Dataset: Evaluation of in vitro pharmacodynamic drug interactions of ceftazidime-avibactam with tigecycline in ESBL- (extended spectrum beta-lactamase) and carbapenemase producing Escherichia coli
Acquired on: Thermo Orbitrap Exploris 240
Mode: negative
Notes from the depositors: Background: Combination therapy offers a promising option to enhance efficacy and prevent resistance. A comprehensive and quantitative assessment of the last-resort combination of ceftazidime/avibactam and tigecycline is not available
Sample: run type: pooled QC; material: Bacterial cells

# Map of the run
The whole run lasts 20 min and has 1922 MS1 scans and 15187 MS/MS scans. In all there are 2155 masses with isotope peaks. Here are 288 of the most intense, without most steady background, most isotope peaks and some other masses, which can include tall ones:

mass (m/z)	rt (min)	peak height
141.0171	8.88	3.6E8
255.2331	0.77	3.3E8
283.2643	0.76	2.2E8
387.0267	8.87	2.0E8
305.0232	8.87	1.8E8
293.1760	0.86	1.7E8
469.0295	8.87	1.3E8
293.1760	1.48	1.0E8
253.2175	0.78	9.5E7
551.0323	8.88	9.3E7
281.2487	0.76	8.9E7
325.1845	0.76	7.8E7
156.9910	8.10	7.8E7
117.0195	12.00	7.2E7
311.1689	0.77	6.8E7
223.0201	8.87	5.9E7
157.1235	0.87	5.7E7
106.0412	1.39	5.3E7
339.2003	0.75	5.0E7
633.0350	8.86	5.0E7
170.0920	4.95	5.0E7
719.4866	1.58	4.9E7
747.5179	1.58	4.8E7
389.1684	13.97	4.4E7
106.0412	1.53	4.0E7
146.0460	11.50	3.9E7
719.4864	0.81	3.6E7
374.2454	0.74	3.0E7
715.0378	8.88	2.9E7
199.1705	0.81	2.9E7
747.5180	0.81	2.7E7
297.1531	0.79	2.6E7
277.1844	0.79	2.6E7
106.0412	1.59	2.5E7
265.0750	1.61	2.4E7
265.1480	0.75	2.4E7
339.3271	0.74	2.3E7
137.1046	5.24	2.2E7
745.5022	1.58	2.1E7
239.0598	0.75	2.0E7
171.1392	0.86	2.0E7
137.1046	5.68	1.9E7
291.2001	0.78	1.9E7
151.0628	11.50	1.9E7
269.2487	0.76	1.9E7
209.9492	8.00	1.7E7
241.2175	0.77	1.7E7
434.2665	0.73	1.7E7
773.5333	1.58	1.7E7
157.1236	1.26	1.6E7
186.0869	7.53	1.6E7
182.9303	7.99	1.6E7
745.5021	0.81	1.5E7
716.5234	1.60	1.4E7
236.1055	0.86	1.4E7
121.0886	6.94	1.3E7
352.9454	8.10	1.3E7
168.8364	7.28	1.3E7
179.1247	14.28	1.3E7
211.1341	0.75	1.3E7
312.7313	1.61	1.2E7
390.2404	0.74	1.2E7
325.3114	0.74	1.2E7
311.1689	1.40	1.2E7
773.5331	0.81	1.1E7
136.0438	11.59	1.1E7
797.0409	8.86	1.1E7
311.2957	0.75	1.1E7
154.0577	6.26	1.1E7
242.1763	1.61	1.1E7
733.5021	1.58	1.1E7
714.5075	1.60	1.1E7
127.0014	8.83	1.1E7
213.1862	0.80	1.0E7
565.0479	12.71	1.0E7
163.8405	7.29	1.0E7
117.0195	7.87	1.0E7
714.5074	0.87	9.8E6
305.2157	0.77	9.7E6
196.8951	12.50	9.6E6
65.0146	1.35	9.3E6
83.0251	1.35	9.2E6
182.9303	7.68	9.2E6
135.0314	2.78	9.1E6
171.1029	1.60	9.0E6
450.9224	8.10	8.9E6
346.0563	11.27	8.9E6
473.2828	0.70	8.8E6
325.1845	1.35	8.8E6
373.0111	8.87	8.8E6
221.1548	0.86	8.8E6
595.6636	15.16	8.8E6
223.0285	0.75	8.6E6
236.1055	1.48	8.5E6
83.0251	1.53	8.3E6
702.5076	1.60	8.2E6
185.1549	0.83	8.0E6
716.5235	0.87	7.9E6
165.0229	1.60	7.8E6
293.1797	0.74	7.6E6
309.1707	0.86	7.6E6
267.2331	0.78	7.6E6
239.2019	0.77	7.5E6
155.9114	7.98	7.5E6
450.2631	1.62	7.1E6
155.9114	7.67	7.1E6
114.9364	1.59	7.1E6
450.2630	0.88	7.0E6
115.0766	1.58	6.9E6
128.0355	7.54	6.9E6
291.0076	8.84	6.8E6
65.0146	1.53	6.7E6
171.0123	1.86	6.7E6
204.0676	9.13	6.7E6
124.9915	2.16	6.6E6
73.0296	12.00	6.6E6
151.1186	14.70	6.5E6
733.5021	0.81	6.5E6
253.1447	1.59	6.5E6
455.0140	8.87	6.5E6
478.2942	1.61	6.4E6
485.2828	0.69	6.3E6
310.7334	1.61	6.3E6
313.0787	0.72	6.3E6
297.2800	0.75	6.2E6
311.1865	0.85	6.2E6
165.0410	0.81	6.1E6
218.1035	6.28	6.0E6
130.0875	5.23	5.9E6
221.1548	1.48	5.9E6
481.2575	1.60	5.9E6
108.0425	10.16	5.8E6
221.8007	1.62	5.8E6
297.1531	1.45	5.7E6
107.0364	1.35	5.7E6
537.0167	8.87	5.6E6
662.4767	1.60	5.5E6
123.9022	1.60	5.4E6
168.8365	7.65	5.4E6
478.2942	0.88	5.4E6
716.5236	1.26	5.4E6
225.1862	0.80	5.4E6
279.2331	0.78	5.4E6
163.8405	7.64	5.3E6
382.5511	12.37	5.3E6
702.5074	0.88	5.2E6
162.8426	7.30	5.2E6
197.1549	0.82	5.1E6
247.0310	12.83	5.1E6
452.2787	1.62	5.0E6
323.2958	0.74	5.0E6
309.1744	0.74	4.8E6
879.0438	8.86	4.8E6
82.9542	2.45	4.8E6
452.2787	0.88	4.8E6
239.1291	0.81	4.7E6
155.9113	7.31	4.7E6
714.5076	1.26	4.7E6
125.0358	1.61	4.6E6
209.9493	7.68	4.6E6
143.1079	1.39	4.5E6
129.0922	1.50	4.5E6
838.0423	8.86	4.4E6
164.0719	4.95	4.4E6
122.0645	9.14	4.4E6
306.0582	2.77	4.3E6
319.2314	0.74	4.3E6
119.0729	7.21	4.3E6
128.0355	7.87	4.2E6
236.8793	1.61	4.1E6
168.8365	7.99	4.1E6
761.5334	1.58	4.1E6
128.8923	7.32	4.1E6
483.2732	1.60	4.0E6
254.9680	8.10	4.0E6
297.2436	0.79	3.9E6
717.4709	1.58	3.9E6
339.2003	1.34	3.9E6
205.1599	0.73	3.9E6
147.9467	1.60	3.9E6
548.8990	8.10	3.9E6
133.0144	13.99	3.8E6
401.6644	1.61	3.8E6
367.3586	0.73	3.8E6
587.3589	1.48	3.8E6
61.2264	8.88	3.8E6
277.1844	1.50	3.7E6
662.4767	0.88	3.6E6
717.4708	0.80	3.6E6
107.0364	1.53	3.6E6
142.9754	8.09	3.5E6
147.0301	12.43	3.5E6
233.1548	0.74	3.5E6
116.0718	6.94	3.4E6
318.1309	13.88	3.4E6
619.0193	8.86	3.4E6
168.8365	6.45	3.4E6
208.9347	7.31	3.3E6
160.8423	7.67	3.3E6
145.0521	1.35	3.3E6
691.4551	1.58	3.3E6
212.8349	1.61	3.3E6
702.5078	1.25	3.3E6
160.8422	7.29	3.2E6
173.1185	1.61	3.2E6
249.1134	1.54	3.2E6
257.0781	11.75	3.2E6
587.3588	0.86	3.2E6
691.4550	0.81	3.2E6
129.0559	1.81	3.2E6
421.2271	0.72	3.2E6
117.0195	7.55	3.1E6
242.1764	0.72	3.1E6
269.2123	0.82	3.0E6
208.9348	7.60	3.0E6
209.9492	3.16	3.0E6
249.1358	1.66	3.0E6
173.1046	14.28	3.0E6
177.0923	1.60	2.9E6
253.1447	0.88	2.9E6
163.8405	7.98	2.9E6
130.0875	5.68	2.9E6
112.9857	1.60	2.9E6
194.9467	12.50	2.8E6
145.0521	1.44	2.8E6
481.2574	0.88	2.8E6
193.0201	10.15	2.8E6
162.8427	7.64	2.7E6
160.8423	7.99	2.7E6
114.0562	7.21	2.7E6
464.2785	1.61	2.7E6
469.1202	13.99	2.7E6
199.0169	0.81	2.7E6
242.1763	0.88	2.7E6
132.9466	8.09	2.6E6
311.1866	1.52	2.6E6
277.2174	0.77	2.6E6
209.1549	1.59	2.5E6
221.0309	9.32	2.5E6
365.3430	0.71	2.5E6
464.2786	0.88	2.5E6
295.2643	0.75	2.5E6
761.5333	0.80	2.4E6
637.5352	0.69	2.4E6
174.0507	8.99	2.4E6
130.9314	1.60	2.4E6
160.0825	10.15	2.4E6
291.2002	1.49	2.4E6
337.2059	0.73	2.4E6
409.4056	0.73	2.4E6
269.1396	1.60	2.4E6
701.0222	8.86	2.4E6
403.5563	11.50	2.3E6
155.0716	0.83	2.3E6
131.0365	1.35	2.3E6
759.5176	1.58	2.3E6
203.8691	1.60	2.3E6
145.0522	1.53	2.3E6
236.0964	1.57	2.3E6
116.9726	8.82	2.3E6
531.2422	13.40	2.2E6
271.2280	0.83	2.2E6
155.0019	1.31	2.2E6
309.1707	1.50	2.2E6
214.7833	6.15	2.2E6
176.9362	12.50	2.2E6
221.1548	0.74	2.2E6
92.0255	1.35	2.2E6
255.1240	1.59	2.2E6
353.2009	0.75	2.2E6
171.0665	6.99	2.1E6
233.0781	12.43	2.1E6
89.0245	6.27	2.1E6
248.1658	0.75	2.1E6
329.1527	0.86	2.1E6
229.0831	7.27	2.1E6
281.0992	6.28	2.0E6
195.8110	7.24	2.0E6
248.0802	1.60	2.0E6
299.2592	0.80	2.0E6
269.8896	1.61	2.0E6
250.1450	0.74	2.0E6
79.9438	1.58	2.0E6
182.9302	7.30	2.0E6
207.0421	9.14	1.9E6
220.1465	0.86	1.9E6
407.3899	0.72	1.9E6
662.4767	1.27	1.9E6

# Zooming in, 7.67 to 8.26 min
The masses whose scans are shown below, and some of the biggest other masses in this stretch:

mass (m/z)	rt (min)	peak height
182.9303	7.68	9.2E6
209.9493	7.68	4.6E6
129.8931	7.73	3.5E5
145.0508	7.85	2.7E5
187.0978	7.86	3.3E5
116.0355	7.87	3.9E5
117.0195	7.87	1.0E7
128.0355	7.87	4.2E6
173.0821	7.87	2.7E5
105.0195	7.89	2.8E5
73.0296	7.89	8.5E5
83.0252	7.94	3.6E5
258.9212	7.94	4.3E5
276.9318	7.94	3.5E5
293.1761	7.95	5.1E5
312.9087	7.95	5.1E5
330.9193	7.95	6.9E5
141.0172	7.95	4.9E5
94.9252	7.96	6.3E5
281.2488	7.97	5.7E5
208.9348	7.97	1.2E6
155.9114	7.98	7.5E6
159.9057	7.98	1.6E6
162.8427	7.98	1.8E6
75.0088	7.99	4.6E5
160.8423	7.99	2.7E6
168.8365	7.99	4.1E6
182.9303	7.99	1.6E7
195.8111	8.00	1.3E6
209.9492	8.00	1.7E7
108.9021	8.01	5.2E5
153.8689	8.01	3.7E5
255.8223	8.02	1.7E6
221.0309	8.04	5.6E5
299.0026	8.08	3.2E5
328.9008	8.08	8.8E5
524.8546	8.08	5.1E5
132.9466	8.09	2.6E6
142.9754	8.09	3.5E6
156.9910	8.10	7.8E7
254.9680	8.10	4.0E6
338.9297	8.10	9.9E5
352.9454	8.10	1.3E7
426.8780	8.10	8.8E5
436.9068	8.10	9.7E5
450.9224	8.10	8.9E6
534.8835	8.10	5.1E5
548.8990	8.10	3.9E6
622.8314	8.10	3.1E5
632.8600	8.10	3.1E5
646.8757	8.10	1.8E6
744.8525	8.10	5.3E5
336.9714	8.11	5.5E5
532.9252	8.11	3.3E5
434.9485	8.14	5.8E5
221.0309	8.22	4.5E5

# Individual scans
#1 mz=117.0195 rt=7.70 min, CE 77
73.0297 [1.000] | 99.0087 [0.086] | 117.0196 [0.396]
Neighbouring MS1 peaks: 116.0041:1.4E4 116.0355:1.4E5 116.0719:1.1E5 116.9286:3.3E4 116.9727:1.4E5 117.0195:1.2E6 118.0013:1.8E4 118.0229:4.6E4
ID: C4H5O4-; most likely C4H6O4 as [M-H]-. No structure assigned.
Fragment ions: 117.0196: C4H5O4- precursor; 99.0087: C4H3O3- (H2O lost); 73.0297: C3H5O2- (CO2 lost)
Ranked candidates for C4H6O4 [M-H]-: Succinic acid, O=C(O)CCC(=O)O: 0.36; none of these: 0.64

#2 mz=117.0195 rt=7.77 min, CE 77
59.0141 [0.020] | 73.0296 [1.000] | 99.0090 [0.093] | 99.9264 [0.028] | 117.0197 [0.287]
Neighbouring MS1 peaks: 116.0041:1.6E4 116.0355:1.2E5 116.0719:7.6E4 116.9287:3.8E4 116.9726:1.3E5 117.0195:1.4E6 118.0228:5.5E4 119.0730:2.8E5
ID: C4H5O4-; most likely C4H6O4 as [M-H]-. No structure assigned.
Fragment ions: 117.0197: C4H5O4- precursor; 99.0090: C4H3O3- (H2O lost); 73.0296: C3H5O2- (CO2 lost)
Ranked candidates for C4H6O4 [M-H]-: Succinic acid, O=C(O)CCC(=O)O: 0.36; none of these: 0.64

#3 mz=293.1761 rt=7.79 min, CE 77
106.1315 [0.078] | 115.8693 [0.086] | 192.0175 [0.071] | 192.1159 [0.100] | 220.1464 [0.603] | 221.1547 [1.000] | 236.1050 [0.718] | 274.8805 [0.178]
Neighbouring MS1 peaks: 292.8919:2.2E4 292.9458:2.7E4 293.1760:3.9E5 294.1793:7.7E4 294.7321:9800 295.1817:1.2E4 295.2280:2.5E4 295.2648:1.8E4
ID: Formula only (level 4): ion C17H25O4-; adduct uncertain.
Fragment ions: 236.1050: C13H16O4-•; 221.1547: C14H21O2- (C3H4O2 lost); 220.1464: C14H20O2-•

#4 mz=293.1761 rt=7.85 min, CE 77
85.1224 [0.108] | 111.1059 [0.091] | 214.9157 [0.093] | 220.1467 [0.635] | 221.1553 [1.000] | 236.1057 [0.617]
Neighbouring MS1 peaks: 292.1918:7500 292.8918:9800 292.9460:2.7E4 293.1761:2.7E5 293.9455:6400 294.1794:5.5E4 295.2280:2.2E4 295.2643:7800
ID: Formula only (level 4): ion C17H25O4-; adduct uncertain.
Fragment ions: 236.1057: C13H16O4-•; 221.1553: C14H21O2- (C3H4O2 lost); 220.1467: C14H20O2-•

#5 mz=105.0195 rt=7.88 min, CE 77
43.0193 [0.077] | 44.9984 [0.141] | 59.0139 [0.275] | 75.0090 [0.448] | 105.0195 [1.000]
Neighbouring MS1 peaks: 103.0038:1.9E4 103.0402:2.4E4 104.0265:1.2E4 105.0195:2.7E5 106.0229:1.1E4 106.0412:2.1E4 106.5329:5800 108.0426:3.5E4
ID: The ion is C3H5O4-.
Fragment ions: 105.0195: C3H5O4- precursor; 75.0090: C2H3O3- (CH2O lost); 59.0139: C2H3O2- (CH2O2 lost); 44.9984: CHO2- (C2H4O2 lost); 43.0193: C2H3O- (CH2O3 lost)

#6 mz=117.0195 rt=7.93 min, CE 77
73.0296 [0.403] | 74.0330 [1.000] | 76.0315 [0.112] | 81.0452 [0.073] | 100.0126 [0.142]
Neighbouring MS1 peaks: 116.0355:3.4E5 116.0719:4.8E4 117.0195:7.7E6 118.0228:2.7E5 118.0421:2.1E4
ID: C4H5O4-; most likely C4H6O4 as [M-H]-. No structure assigned. Some main peaks are unassigned, so the spectrum may be mixed.

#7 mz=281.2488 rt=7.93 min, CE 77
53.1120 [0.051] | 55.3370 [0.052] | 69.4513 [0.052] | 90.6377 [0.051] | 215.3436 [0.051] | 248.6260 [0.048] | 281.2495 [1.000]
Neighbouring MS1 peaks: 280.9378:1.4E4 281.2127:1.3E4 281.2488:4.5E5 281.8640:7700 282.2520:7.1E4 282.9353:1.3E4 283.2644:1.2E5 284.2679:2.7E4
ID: The ion is C18H33O2-. This scan alone may not settle the call.

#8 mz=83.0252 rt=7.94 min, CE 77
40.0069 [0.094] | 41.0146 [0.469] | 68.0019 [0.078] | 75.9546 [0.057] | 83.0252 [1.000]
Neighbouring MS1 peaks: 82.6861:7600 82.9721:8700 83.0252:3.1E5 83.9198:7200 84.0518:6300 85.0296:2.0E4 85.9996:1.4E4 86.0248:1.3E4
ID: C3H3N2O-; most likely C3H4N2O as [M-H]-. No structure assigned.
Fragment ions: 83.0252: C3H3N2O- precursor; 68.0019: C2N2O-•
Ranked candidates for C3H4N2O [M-H]-: N-cyanoacetamide, CC(=O)NC#N: 0.43; none of these: 0.57

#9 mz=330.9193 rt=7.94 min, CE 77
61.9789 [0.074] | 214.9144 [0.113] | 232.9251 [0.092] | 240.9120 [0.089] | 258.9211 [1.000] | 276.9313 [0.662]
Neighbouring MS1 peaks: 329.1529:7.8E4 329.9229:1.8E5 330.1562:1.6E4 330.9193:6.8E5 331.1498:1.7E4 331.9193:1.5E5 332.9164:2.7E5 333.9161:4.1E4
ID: Reads as inorganic or metal-containing ion.

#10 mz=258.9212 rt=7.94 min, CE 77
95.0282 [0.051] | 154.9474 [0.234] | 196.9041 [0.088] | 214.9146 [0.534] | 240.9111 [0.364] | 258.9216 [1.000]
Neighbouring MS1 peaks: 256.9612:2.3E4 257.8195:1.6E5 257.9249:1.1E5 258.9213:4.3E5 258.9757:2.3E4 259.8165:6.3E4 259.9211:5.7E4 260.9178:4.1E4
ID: Reads as inorganic or metal-containing ion.

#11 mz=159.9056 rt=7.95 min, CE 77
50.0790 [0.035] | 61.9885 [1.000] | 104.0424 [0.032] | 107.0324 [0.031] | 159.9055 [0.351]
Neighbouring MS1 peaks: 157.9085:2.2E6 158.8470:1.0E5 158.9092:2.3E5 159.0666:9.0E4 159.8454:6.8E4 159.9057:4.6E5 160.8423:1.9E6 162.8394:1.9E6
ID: Reads as inorganic or metal-containing ion. This scan alone may not settle the call.

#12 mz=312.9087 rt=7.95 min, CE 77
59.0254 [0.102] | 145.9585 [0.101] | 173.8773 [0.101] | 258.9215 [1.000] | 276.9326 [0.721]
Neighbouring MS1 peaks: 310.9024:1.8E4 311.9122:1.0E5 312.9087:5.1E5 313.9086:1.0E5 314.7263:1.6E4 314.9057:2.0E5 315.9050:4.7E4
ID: Reads as inorganic or metal-containing ion. This scan alone may not settle the call.

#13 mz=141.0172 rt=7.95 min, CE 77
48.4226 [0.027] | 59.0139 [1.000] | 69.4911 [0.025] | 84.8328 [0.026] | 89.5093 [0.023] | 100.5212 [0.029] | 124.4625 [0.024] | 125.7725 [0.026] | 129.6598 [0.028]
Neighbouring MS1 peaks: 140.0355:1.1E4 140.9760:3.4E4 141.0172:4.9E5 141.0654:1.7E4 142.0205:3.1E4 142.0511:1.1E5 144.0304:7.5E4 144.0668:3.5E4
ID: C4H6NaO4-; most likely C3H6O2 as [M-H+HCOONa]-. No structure assigned. Another ion of the same compound would help confirm this.
Fragment ions: 59.0139: C2H3O2- (C2H3NaO2 lost)

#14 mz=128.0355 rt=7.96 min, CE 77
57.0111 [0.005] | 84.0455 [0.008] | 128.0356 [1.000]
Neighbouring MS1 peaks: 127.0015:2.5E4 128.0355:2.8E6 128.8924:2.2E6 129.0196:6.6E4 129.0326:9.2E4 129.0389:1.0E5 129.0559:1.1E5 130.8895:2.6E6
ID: The ion is C5H6NO3-. This scan alone may not settle the call.
Fragment ions: 128.0356: C5H6NO3- precursor; 84.0455: C4H6NO- (CO2 lost)

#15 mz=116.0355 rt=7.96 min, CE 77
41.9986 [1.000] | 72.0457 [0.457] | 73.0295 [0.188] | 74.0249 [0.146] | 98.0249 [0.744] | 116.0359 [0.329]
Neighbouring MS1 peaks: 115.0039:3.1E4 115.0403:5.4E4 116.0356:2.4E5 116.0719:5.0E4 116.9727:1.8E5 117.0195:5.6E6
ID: The ion is C4H6NO3-.
Fragment ions: 116.0359: C4H6NO3- precursor; 98.0249: C4H4NO2- (H2O lost); 74.0249: C2H4NO2- (C2H2O lost); 73.0295: C3H5O2- (HNCO lost); 72.0457: C3H6NO- (CO2 lost); 41.9986: CNO- (C3H6O2 lost)

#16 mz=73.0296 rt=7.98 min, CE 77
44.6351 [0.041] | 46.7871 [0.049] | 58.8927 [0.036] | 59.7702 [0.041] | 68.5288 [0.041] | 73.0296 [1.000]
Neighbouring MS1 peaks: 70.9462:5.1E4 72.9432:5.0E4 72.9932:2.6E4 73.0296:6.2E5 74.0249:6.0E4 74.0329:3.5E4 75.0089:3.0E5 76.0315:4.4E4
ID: Tentative composition C3H5O2-. This scan alone may not settle the call.

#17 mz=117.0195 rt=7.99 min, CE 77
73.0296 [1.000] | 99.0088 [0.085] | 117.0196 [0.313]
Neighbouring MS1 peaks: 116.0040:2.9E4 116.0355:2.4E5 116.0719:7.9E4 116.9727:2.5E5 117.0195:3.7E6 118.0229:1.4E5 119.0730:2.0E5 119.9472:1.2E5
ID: Tentatively Succinic acid, O=C(O)CCC(=O)O or a related isomer (C4H6O4, [M-H]-).
Fragment ions: 117.0196: C4H5O4- precursor; 99.0088: C4H3O3- (H2O lost); 73.0296: C3H5O2- (CO2 lost)
Ranked candidates for C4H6O4 [M-H]-: Succinic acid, O=C(O)CCC(=O)O: 0.47; none of these: 0.53

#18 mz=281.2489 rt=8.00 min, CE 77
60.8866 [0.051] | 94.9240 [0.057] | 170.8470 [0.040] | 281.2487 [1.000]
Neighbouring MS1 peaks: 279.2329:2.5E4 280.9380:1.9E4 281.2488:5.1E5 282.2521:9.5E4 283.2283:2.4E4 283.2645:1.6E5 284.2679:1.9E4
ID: The ion is C18H33O2-.

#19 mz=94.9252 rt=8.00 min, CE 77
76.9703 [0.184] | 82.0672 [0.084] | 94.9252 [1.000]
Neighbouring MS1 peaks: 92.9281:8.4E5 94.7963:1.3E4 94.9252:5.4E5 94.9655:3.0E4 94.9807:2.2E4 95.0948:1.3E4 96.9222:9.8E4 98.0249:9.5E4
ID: Reads as inorganic or metal-containing ion. This scan alone may not settle the call.

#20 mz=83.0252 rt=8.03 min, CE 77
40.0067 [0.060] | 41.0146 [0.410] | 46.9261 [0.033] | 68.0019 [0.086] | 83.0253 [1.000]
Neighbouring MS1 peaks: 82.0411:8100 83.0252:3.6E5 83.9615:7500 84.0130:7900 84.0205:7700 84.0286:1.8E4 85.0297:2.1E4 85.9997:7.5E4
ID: C3H3N2O-; most likely C3H4N2O as [M-H]-. No structure assigned.
Fragment ions: 83.0253: C3H3N2O- precursor; 68.0019: C2N2O-•
Ranked candidates for C3H4N2O [M-H]-: N-cyanoacetamide, CC(=O)NC#N: 0.43; none of these: 0.57

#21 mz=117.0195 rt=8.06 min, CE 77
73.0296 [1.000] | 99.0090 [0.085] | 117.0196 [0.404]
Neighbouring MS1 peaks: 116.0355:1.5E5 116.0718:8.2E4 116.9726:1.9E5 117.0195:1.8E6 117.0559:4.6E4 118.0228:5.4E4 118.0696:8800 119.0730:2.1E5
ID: [M-H]- of C4H6O4, probably Succinic acid, O=C(O)CCC(=O)O.
Fragment ions: 117.0196: C4H5O4- precursor; 99.0090: C4H3O3- (H2O lost); 73.0296: C3H5O2- (CO2 lost)
Ranked candidates for C4H6O4 [M-H]-: Succinic acid, O=C(O)CCC(=O)O: 0.78; none of these: 0.22

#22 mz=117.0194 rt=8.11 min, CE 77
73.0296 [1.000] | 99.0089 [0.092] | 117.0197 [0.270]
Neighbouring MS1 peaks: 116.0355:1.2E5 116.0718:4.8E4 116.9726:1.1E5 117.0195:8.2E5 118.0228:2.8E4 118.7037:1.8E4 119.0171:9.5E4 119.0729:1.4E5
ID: Tentatively Succinic acid, O=C(O)CCC(=O)O or a related isomer (C4H6O4, [M-H]-).
Fragment ions: 117.0197: C4H5O4- precursor; 99.0089: C4H3O3- (H2O lost); 73.0296: C3H5O2- (CO2 lost)
Ranked candidates for C4H6O4 [M-H]-: Succinic acid, O=C(O)CCC(=O)O: 0.47; none of these: 0.53

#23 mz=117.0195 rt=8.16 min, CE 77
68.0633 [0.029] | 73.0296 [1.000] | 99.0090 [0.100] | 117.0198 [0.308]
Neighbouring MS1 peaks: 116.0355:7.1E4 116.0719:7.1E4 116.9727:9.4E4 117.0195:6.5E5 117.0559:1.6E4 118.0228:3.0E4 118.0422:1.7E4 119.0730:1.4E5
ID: C4H5O4-; most likely C4H6O4 as [M-H]-. No structure assigned.
Fragment ions: 117.0198: C4H5O4- precursor; 99.0090: C4H3O3- (H2O lost); 73.0296: C3H5O2- (CO2 lost)
Ranked candidates for C4H6O4 [M-H]-: Succinic acid, O=C(O)CCC(=O)O: 0.46; Methylmalonic acid, CC(C(=O)O)C(=O)O: 0.06; none of these: 0.48

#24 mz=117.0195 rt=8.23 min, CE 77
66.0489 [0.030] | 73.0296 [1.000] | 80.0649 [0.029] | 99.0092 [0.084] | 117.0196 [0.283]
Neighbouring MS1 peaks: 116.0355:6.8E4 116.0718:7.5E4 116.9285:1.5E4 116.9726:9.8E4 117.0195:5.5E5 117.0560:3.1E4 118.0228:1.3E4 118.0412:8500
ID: C4H5O4-; most likely C4H6O4 as [M-H]-. No structure assigned.
Fragment ions: 117.0196: C4H5O4- precursor; 99.0092: C4H3O3- (H2O lost); 73.0296: C3H5O2- (CO2 lost)
Ranked candidates for C4H6O4 [M-H]-: Succinic acid, O=C(O)CCC(=O)O: 0.22; CC(O)C(=O)C(=O)O: 0.03; none of these: 0.75

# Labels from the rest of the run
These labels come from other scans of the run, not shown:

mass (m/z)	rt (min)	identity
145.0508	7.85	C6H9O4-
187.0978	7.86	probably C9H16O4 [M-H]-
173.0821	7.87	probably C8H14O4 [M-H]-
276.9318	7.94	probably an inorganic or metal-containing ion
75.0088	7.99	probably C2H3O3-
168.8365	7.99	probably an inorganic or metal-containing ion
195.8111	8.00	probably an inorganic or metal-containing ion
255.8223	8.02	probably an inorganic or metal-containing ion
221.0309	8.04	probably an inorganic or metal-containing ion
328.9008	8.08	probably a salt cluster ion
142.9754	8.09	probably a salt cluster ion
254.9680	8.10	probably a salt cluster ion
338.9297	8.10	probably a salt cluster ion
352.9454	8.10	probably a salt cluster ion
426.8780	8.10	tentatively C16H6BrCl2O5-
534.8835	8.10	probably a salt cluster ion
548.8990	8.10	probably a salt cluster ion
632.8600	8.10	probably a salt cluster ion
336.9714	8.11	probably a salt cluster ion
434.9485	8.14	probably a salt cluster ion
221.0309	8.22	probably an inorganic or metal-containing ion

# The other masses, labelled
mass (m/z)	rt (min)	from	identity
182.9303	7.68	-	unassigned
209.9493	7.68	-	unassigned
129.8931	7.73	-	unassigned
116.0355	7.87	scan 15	C4H6NO3-
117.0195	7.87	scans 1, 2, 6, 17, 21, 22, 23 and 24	likely Succinic acid, C4H6O4 [M-H]-
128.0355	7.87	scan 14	probably C5H6NO3-
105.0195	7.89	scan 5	C3H5O4-
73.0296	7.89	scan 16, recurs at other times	tentatively C3H5O2- (perhaps background, or a peak's tail)
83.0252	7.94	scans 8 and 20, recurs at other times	probably C3H4N2O [M-H]- (perhaps background, or a peak's tail)
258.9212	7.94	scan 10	probably an inorganic or metal-containing ion
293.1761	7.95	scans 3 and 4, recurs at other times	C17H25O4- (perhaps background, or a peak's tail)
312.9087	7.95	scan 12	probably an inorganic or metal-containing ion
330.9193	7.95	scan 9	probably an inorganic or metal-containing ion
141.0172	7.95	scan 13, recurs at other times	probably C3H6O2 [M-H+HCOONa]- (perhaps background, or a peak's tail)
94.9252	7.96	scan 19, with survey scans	probably an isotope peak of 92.9281
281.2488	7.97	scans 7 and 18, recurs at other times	probably C18H33O2- (perhaps background, or a peak's tail)
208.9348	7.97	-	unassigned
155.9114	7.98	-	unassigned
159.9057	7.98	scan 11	probably an inorganic or metal-containing ion
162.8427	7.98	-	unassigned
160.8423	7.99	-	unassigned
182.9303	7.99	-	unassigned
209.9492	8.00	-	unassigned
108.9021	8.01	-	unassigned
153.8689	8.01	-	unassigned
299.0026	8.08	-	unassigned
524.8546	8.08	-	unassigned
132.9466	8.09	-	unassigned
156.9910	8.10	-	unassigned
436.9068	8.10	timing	probably [M+HCOO]- of the molecule that gives 426.8780 (tentatively C16H6BrClO5)
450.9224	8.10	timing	probably [M+CH3COO]- of the molecule that gives 426.8780 (tentatively C16H6BrClO5)
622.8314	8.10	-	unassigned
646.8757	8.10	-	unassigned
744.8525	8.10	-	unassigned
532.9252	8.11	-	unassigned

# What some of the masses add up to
- At 8.10 min, 3 masses probably come from one molecule, C16H6BrClO5: 426.8780 [M+Cl]-, 436.9068 [M+HCOO]- and 450.9224 [M+CH3COO]-.